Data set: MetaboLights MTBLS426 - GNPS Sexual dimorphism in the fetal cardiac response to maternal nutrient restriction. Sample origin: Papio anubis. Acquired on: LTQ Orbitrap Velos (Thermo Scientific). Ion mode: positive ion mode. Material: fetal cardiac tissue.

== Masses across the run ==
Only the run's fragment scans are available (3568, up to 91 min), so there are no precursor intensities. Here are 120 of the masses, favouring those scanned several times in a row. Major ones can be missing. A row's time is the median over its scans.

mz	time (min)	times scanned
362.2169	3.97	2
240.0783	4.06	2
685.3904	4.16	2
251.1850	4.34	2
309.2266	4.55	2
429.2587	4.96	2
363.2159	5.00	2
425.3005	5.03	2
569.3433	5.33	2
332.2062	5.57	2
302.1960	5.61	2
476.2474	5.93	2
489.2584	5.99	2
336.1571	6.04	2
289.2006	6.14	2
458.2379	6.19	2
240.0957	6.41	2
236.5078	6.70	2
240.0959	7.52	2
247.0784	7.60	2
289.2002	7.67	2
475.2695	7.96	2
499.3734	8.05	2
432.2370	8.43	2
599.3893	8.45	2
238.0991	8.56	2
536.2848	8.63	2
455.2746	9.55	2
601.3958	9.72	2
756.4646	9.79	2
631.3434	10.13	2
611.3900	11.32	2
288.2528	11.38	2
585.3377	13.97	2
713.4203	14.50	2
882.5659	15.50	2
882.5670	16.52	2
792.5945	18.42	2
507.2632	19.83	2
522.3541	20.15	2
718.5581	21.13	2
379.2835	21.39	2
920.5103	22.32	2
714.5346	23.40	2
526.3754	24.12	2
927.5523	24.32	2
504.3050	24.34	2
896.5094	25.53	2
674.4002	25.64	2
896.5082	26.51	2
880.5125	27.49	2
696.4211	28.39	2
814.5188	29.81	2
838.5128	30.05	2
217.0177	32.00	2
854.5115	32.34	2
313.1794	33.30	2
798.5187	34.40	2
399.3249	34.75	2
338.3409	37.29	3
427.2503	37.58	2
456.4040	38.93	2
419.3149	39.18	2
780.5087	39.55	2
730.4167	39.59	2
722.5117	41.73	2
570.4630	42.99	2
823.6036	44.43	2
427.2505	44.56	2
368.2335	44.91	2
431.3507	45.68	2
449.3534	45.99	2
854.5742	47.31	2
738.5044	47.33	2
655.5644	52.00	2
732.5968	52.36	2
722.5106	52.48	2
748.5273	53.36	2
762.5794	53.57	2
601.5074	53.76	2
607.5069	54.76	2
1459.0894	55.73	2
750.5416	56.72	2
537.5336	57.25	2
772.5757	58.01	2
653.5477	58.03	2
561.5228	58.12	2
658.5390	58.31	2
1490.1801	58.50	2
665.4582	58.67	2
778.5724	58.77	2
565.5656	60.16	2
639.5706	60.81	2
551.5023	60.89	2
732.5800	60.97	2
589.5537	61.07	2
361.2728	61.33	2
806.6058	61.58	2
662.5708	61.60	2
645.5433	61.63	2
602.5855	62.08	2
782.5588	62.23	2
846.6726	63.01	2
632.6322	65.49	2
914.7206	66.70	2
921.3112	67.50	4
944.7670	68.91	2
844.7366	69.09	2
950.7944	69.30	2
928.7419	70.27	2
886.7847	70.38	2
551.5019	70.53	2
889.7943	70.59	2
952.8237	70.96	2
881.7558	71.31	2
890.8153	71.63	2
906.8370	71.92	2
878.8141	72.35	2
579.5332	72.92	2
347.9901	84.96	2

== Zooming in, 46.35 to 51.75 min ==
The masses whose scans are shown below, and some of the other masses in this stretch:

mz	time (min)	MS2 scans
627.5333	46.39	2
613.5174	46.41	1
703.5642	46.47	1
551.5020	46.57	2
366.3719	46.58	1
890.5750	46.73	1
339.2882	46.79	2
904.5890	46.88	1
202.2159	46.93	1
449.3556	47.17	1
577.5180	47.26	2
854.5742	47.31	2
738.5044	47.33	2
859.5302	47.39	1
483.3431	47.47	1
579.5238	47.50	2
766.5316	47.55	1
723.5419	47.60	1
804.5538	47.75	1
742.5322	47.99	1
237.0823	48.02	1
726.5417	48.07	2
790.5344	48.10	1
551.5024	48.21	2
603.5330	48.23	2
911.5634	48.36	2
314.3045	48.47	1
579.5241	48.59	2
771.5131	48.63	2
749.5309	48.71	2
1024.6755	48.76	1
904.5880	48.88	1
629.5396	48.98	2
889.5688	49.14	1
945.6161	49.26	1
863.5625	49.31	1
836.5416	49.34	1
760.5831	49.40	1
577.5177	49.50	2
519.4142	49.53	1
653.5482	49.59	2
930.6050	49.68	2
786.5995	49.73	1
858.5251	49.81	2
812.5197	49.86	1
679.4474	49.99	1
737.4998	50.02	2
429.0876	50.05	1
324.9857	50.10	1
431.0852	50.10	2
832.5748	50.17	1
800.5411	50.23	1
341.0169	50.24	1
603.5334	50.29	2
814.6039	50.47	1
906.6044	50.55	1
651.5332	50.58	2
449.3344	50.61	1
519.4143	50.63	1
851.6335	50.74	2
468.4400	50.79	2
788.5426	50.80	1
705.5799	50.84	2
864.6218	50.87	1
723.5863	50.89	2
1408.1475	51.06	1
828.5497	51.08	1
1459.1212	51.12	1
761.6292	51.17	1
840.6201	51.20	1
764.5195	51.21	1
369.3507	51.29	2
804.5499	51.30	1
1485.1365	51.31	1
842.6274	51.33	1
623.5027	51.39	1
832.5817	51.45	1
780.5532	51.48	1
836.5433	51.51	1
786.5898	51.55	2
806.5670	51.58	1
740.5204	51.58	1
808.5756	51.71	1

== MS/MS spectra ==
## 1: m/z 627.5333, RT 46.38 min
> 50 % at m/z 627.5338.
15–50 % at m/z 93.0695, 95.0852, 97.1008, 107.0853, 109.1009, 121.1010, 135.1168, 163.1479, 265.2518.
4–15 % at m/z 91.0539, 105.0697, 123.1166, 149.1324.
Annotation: Ion C41H71O4+, likely [M+H-H2O]+ of C41H72O5; structure open. (p = 0.98).
Peaks:
- 91.0539 C7H7+
- 93.0695 C7H9+
- 95.0852 C7H11+
- 97.1008 C7H13+
- 105.0697 C8H9+
- 107.0853 C8H11+
- 109.1009 C8H13+
- 121.1010 C9H13+
- 123.1166 C9H15+
- 135.1168 C10H15+
- 149.1324 C11H17+
- 163.1479 C12H19+
- 265.2518 C18H33O+
- 627.5338 C41H71O4+ precursor

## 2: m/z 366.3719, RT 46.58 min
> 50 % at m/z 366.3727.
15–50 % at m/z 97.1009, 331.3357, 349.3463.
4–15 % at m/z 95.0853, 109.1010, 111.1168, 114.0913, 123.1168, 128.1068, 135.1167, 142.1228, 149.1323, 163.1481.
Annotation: Ion C24H48NO+, likely [M+H]+ of C24H47NO; structure open. (p = 0.98).
Peaks:
- 95.0853 C7H11+
- 97.1009 C7H13+
- 109.1010 C8H13+
- 111.1168 C8H15+
- 114.0913 C6H12NO+
- 123.1168 C9H15+
- 128.1068 C7H14NO+
- 135.1167 C10H15+
- 142.1228 C8H16NO+
- 149.1323 C11H17+
- 163.1481 C12H19+
- 331.3357 C24H43+ (H2O + NH3 lost)
- 349.3463 C24H45O+ (NH3 lost)
- 366.3727 C24H48NO+ precursor

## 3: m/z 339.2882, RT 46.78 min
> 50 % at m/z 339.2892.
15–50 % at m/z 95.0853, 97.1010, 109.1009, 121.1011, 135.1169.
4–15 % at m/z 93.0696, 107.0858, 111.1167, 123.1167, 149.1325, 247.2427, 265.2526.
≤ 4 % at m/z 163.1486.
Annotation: Ion formula C21H39O3+; adduct and structure open. (p = 1.00).
Peaks:
- 93.0696 C7H9+
- 95.0853 C7H11+
- 97.1010 C7H13+
- 107.0858 C8H11+
- 109.1009 C8H13+
- 111.1167 C8H15+
- 121.1011 C9H13+
- 123.1167 C9H15+
- 135.1169 C10H15+
- 149.1325 C11H17+
- 163.1486 C12H19+
- 247.2427 C18H31+ (C3H8O3 lost)
- 265.2526 C18H33O+ (C3H6O2 lost)
- 339.2892 C21H39O3+ precursor

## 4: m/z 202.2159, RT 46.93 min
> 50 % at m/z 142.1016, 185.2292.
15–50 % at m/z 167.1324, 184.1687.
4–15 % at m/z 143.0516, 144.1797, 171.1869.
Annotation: Best ion formula, uncertain: C12H28NO+. Much of the strong signal is not assigned to this ion.

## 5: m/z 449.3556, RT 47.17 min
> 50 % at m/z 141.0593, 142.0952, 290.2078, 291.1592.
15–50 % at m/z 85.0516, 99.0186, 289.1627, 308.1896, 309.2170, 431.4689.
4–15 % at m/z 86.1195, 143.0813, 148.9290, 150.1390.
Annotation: Small ions: 143.0813 C6H11N2O2+, 99.0186 C3H3N2O2+.

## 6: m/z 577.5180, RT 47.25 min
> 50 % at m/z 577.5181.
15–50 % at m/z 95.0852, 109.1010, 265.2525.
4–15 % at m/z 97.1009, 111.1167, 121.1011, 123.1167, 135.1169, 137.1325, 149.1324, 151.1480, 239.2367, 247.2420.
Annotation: Ion formula C37H69O4+; adduct and structure open. (p = 1.00).
Peaks:
- 95.0852 C7H11+
- 97.1009 C7H13+
- 109.1010 C8H13+
- 111.1167 C8H15+
- 121.1011 C9H13+
- 123.1167 C9H15+
- 135.1169 C10H15+
- 137.1325 C10H17+
- 149.1324 C11H17+
- 151.1480 C11H19+
- 239.2367 C16H31O+
- 247.2420 C18H31+
- 265.2525 C18H33O+
- 577.5181 C37H69O4+ precursor

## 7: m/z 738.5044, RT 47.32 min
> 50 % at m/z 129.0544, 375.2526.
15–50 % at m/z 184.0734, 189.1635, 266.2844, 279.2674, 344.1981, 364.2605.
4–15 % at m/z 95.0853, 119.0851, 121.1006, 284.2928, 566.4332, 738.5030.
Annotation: Ion formula C41H73NO8P+; adduct and structure open. (p = 0.99). Class: Glycerophospholipids.
Peaks:
- 95.0853 C7H11+
- 119.0851 C9H11+
- 121.1006 C9H13+
- 129.0544 C6H9O3+
- 184.0734 C5H15NO4P+
- 189.1635 C14H21+
- 266.2844 C18H36N+
- 279.2674 C19H35O+
- 344.1981 C17H31NO4P+
- 364.2605 C18H39NO4P+
- 375.2526 C23H35O4+
- 566.4332 C33H61NO4P+
- 738.5030 C41H73NO8P+ precursor

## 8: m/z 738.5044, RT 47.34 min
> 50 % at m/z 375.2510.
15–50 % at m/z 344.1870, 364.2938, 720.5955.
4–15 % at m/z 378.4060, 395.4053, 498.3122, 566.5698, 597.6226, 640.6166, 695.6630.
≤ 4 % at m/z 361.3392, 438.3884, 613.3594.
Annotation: Best ion formula, uncertain: C41H73NO8P+. (p = 0.80).
Peaks:
- 344.1870 C20H26NO4+
- 375.2510 C23H35O4+
- 498.3122 C27H47O6P+•

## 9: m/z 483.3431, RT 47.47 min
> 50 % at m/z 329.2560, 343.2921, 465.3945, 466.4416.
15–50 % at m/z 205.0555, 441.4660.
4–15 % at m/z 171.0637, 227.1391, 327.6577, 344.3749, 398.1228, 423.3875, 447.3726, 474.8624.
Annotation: Best ion formula, uncertain: C29H48NaO4+. Another ion of the same compound would help confirm this.

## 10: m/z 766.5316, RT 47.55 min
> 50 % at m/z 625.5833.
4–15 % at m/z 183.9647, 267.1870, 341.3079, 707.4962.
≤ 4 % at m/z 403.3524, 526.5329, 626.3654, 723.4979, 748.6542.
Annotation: Best ion formula, uncertain: C43H77NO8P+. This scan alone may not settle the call.

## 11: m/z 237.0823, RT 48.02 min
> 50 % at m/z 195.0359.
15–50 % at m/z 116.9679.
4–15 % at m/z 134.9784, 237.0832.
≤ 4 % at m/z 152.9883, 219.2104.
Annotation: Reads as inorganic or metal-containing ion. (p = 0.93)

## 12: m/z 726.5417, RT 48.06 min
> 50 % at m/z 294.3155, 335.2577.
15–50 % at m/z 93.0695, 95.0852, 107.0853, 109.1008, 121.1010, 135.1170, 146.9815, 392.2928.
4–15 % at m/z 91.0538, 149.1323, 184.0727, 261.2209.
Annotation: Ion formula C41H77NO7P+; adduct and structure open. (p = 0.98).
Peaks:
- 91.0538 C7H7+
- 93.0695 C7H9+
- 95.0852 C7H11+
- 107.0853 C8H11+
- 109.1008 C8H13+
- 121.1010 C9H13+
- 135.1170 C10H15+
- 149.1323 C11H17+
- 184.0727 C5H15NO4P+
- 261.2209 C18H29O+
- 294.3155 C20H40N+
- 335.2577 C21H35O3+

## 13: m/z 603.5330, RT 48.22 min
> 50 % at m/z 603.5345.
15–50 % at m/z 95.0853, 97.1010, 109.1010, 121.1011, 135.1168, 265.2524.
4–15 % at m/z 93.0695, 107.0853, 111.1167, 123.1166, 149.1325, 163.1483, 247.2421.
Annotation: Ion C39H71O4+, likely [M+H-H2O]+ of C39H72O5; structure open. (p = 0.96).
Peaks:
- 93.0695 C7H9+
- 95.0853 C7H11+
- 97.1010 C7H13+
- 107.0853 C8H11+
- 109.1010 C8H13+
- 111.1167 C8H15+
- 121.1011 C9H13+
- 123.1166 C9H15+
- 135.1168 C10H15+
- 149.1325 C11H17+
- 163.1483 C12H19+
- 247.2421 C18H31+
- 265.2524 C18H33O+
- 603.5345 C39H71O4+ precursor

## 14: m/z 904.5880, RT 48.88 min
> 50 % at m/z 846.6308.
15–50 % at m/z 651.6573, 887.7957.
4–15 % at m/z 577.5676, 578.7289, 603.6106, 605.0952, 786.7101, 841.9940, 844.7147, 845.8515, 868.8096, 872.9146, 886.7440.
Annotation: Best ion formula, uncertain: C47H87NO13P+. Much of the strong signal is not assigned to this ion.

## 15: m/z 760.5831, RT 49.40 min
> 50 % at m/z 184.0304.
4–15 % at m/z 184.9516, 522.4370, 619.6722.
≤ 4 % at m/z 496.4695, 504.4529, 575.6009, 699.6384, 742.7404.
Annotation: Ion C42H83NO8P+, likely [M+H]+ of C42H82NO8P; structure open. (p = 0.95)

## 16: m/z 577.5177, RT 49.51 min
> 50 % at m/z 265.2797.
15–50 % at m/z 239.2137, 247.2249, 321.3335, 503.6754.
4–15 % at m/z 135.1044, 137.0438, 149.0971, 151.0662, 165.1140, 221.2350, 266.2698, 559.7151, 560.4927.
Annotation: Ion formula C37H69O4+; adduct and structure open. This scan alone may not settle the call. Much of the strong signal is not assigned to this ion.

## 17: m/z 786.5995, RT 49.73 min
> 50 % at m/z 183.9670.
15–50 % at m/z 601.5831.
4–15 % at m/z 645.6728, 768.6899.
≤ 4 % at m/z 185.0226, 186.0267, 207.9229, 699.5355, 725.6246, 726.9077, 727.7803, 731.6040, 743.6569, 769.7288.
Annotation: Best ion formula, uncertain: C44H85NO8P+. Much of the strong signal is not assigned to this ion.

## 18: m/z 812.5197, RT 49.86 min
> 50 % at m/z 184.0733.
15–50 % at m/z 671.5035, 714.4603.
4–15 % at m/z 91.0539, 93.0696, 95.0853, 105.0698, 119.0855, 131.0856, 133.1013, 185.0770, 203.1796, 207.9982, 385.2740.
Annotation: Ion formula C47H75NO8P+; adduct and structure open. (p = 0.97).
Peaks:
- 91.0539 C7H7+
- 93.0696 C7H9+
- 95.0853 C7H11+
- 105.0698 C8H9+
- 119.0855 C9H11+
- 131.0856 C10H11+
- 133.1013 C10H13+
- 184.0733 C5H15NO4P+
- 203.1796 C15H23+
- 385.2740 C25H37O3+
- 671.5035 C45H67O4+
- 714.4603 C42H67O7P+•

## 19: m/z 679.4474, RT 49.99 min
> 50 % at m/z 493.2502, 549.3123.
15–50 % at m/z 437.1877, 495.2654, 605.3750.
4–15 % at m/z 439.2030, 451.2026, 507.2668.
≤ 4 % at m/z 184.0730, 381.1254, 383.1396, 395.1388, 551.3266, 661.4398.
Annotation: Tentative formulas, best first: C42H64O5P+ 0.39.

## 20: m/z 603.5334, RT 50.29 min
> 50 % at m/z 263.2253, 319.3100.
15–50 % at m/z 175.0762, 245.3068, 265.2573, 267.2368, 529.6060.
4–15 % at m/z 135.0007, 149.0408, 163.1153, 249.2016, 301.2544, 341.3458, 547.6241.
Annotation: Ion formula C39H71O4+; adduct and structure open. This scan alone may not settle the call. Much of the strong signal is not assigned to this ion.

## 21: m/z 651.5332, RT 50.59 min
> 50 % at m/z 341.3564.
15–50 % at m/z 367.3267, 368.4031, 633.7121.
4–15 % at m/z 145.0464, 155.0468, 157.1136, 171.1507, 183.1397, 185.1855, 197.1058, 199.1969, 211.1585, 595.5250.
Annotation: Ion formula C43H71O4+; adduct and structure open. This scan alone may not settle the call. Much of the strong signal is not assigned to this ion.

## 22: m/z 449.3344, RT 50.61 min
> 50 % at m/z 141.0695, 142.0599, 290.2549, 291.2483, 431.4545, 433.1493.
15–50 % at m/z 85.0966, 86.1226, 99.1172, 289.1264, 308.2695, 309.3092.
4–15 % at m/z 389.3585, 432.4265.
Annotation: Small ions: 141.0695 C11H9+, 99.1172 C7H15+.

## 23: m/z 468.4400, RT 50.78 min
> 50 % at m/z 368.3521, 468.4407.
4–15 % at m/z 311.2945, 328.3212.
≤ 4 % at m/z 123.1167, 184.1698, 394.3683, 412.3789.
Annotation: [M+H]+ of C29H57NO3; probably CCCCCCCCCCCCCCCCCC(=O)OCCN1C(C)(C)CC(O)CC1(C)C or a near isomer. (p = 0.74). Class: Fatty Acyls.
Peaks:
- 311.2945 C20H39O2+
- 328.3212 C20H42NO2+
- 368.3521 C23H46NO2+
- 412.3789 C25H50NO3+ (C4H8 lost)
- 468.4407 C29H58NO3+ precursor

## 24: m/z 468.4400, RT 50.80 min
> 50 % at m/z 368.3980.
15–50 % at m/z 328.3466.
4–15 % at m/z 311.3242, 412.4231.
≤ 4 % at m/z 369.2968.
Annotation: Ion formula C29H58NO3+; adduct and structure open. This scan alone may not settle the call.

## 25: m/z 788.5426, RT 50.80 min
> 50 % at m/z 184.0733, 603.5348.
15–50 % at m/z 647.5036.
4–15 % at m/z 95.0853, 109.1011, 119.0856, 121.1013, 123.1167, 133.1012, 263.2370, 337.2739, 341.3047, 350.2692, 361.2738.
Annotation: [M+H]+ of PS 36:2, C42H78NO10P (rule-based lipid annotation).
Peaks:
- 95.0853 C7H11+
- 109.1011 C8H13+
- 119.0856 C9H11+
- 121.1013 C9H13+
- 123.1167 C9H15+
- 133.1012 C10H13+
- 263.2370 C18H31O+
- 337.2739 C21H37O3+
- 341.3047 C21H41O3+
- 350.2692 C21H36NO3+
- 361.2738 C23H37O3+
- 603.5348 C39H71O4+

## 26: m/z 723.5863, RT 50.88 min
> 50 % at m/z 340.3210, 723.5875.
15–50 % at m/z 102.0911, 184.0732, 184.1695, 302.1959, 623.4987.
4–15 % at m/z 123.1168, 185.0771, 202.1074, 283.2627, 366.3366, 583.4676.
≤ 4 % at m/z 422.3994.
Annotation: Best ion formula, uncertain: C42H79N2O7+. (p = 0.62).
Peaks:
- 102.0911 C5H12NO+
- 123.1168 C9H15+
- 184.1695 C11H22NO+
- 202.1074 C9H16NO4+
- 283.2627 C18H35O2+
- 302.1959 C15H28NO5+
- 340.3210 C21H42NO2+
- 366.3366 C23H44NO2+
- 583.4676 C33H63N2O6+
- 623.4987 C36H67N2O6+
- 723.5875 C42H79N2O7+ precursor

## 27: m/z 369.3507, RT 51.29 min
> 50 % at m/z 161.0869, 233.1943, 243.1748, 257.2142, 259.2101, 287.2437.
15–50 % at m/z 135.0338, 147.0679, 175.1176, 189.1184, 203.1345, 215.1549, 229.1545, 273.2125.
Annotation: Ion formula C27H45+; adduct and structure open. This scan alone may not settle the call. Much of the strong signal is not assigned to this ion.

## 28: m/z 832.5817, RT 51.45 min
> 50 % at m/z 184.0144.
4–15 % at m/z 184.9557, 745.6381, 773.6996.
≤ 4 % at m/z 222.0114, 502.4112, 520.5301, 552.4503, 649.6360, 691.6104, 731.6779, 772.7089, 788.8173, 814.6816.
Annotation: A weak lead: PC 38:4, C46H84NO8P, [M+Na]+. Another ion of the same compound would help confirm this. (p = 0.60)

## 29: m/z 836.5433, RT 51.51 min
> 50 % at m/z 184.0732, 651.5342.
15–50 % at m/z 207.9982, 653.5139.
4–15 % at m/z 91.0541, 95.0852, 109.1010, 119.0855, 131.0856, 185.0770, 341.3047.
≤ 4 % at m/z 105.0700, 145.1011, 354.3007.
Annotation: [M+H]+ of PS 40:6, C46H78NO10P. (p = 0.98).
Peaks:
- 91.0541 C7H7+
- 95.0852 C7H11+
- 109.1010 C8H13+
- 119.0855 C9H11+
- 131.0856 C10H11+
- 184.0732 C5H15NO4P+
- 341.3047 C21H41O3+

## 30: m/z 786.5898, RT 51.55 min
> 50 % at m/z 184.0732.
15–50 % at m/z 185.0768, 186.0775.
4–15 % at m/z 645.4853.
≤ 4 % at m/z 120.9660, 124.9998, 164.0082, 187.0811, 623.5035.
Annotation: A weak lead: PC 36:3, C44H82NO8P, [M+H]+. What was isolated is the M+2 isotope of that ion. (p = 0.62)

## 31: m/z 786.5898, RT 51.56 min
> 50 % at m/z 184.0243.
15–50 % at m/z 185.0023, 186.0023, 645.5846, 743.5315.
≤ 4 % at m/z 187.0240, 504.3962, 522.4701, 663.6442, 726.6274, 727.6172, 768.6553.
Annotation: A weak lead: PC 36:3, C44H82NO8P, [M+H]+. What was isolated is the M+2 isotope of that ion. (p = 0.59)

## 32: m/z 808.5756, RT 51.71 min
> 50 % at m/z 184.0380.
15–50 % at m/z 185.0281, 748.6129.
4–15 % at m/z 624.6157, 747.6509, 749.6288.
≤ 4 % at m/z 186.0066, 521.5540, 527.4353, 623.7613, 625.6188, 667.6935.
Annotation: Best ion formula, uncertain: C46H81NO8P+. What was isolated is the M+2 isotope of that ion.

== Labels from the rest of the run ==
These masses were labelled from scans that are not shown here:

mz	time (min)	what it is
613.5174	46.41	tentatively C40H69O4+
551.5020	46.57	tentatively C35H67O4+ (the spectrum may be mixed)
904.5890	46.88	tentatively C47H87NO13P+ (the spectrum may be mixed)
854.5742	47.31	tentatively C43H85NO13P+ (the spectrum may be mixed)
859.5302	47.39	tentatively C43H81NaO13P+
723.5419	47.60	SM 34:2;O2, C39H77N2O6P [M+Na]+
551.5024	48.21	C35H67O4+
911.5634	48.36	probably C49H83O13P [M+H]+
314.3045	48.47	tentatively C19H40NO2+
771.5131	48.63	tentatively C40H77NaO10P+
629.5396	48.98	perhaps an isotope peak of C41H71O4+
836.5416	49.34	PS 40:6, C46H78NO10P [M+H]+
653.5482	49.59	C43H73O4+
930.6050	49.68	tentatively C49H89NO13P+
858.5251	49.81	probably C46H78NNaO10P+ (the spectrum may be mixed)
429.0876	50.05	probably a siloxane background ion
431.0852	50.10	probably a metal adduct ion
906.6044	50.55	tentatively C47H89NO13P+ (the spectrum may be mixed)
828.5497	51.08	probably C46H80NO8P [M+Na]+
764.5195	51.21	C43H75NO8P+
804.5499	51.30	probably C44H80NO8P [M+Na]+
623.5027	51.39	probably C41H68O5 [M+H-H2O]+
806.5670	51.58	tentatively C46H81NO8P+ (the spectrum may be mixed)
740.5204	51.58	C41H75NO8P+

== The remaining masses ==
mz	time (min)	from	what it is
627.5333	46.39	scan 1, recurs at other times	probably C41H72O5 [M+H-H2O]+ (perhaps background, or a peak's tail)
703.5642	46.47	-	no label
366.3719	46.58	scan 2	probably C24H47NO [M+H]+
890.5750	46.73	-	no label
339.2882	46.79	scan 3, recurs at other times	C21H39O3+ (perhaps background, or a peak's tail)
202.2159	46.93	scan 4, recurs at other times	tentatively C12H28NO+ (the spectrum may be mixed) (perhaps background, or a peak's tail)
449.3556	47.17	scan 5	no label
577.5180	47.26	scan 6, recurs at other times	C37H69O4+ (perhaps background, or a peak's tail)
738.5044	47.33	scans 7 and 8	C41H73NO8P+
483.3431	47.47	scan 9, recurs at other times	tentatively C29H48NaO4+ (perhaps background, or a peak's tail)
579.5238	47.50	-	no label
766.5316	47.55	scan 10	tentatively C43H77NO8P+
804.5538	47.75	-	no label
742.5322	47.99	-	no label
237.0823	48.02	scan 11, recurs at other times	probably an inorganic or metal-containing ion (perhaps background, or a peak's tail)
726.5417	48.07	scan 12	C41H77NO7P+
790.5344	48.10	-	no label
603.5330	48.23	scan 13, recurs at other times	probably C39H72O5 [M+H-H2O]+ (perhaps background, or a peak's tail)
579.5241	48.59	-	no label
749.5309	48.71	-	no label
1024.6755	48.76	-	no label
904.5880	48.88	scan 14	tentatively C47H87NO13P+ (the spectrum may be mixed)
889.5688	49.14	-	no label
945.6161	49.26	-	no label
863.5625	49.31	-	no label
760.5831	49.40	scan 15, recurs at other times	probably C42H82NO8P [M+H]+ (perhaps background, or a peak's tail)
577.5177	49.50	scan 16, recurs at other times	probably C37H69O4+ (the spectrum may be mixed) (perhaps background, or a peak's tail)
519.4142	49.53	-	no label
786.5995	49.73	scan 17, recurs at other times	tentatively C44H85NO8P+ (the spectrum may be mixed) (perhaps background, or a peak's tail)
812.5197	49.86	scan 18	C47H75NO8P+
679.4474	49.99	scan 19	no label
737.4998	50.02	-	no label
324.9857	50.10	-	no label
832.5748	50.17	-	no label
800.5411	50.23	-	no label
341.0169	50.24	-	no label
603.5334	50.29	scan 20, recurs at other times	probably C39H71O4+ (the spectrum may be mixed) (perhaps background, or a peak's tail)
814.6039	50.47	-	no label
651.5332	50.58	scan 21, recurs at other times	probably C43H71O4+ (the spectrum may be mixed) (perhaps background, or a peak's tail)
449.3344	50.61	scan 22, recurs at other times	no label (perhaps background, or a peak's tail)
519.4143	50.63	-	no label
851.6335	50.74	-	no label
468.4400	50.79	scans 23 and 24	likely CCCCCCCCCCCCCCCCCC(=O)OCCN1C(C)(C)CC(O)CC1(C)C or an isomer, C29H57NO3 [M+H]+, usually a lab contaminant
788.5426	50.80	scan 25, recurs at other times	PS 36:2, C42H78NO10P [M+H]+ (perhaps background, or a peak's tail)
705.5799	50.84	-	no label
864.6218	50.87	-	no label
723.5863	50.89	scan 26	tentatively C42H79N2O7+
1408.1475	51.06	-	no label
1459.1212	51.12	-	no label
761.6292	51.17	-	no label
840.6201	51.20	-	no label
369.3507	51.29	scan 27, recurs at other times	probably C27H45+ (the spectrum may be mixed) (perhaps background, or a peak's tail)
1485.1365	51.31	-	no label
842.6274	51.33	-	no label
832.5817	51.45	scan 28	tentatively PC 38:4, C46H84NO8P [M+Na]+
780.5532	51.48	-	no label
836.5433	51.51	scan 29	PS 40:6, C46H78NO10P [M+H]+
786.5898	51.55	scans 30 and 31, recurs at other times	perhaps an isotope peak of C44H83NO8P+ (perhaps background, or a peak's tail)
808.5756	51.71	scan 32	perhaps an isotope peak of C46H81NO8P+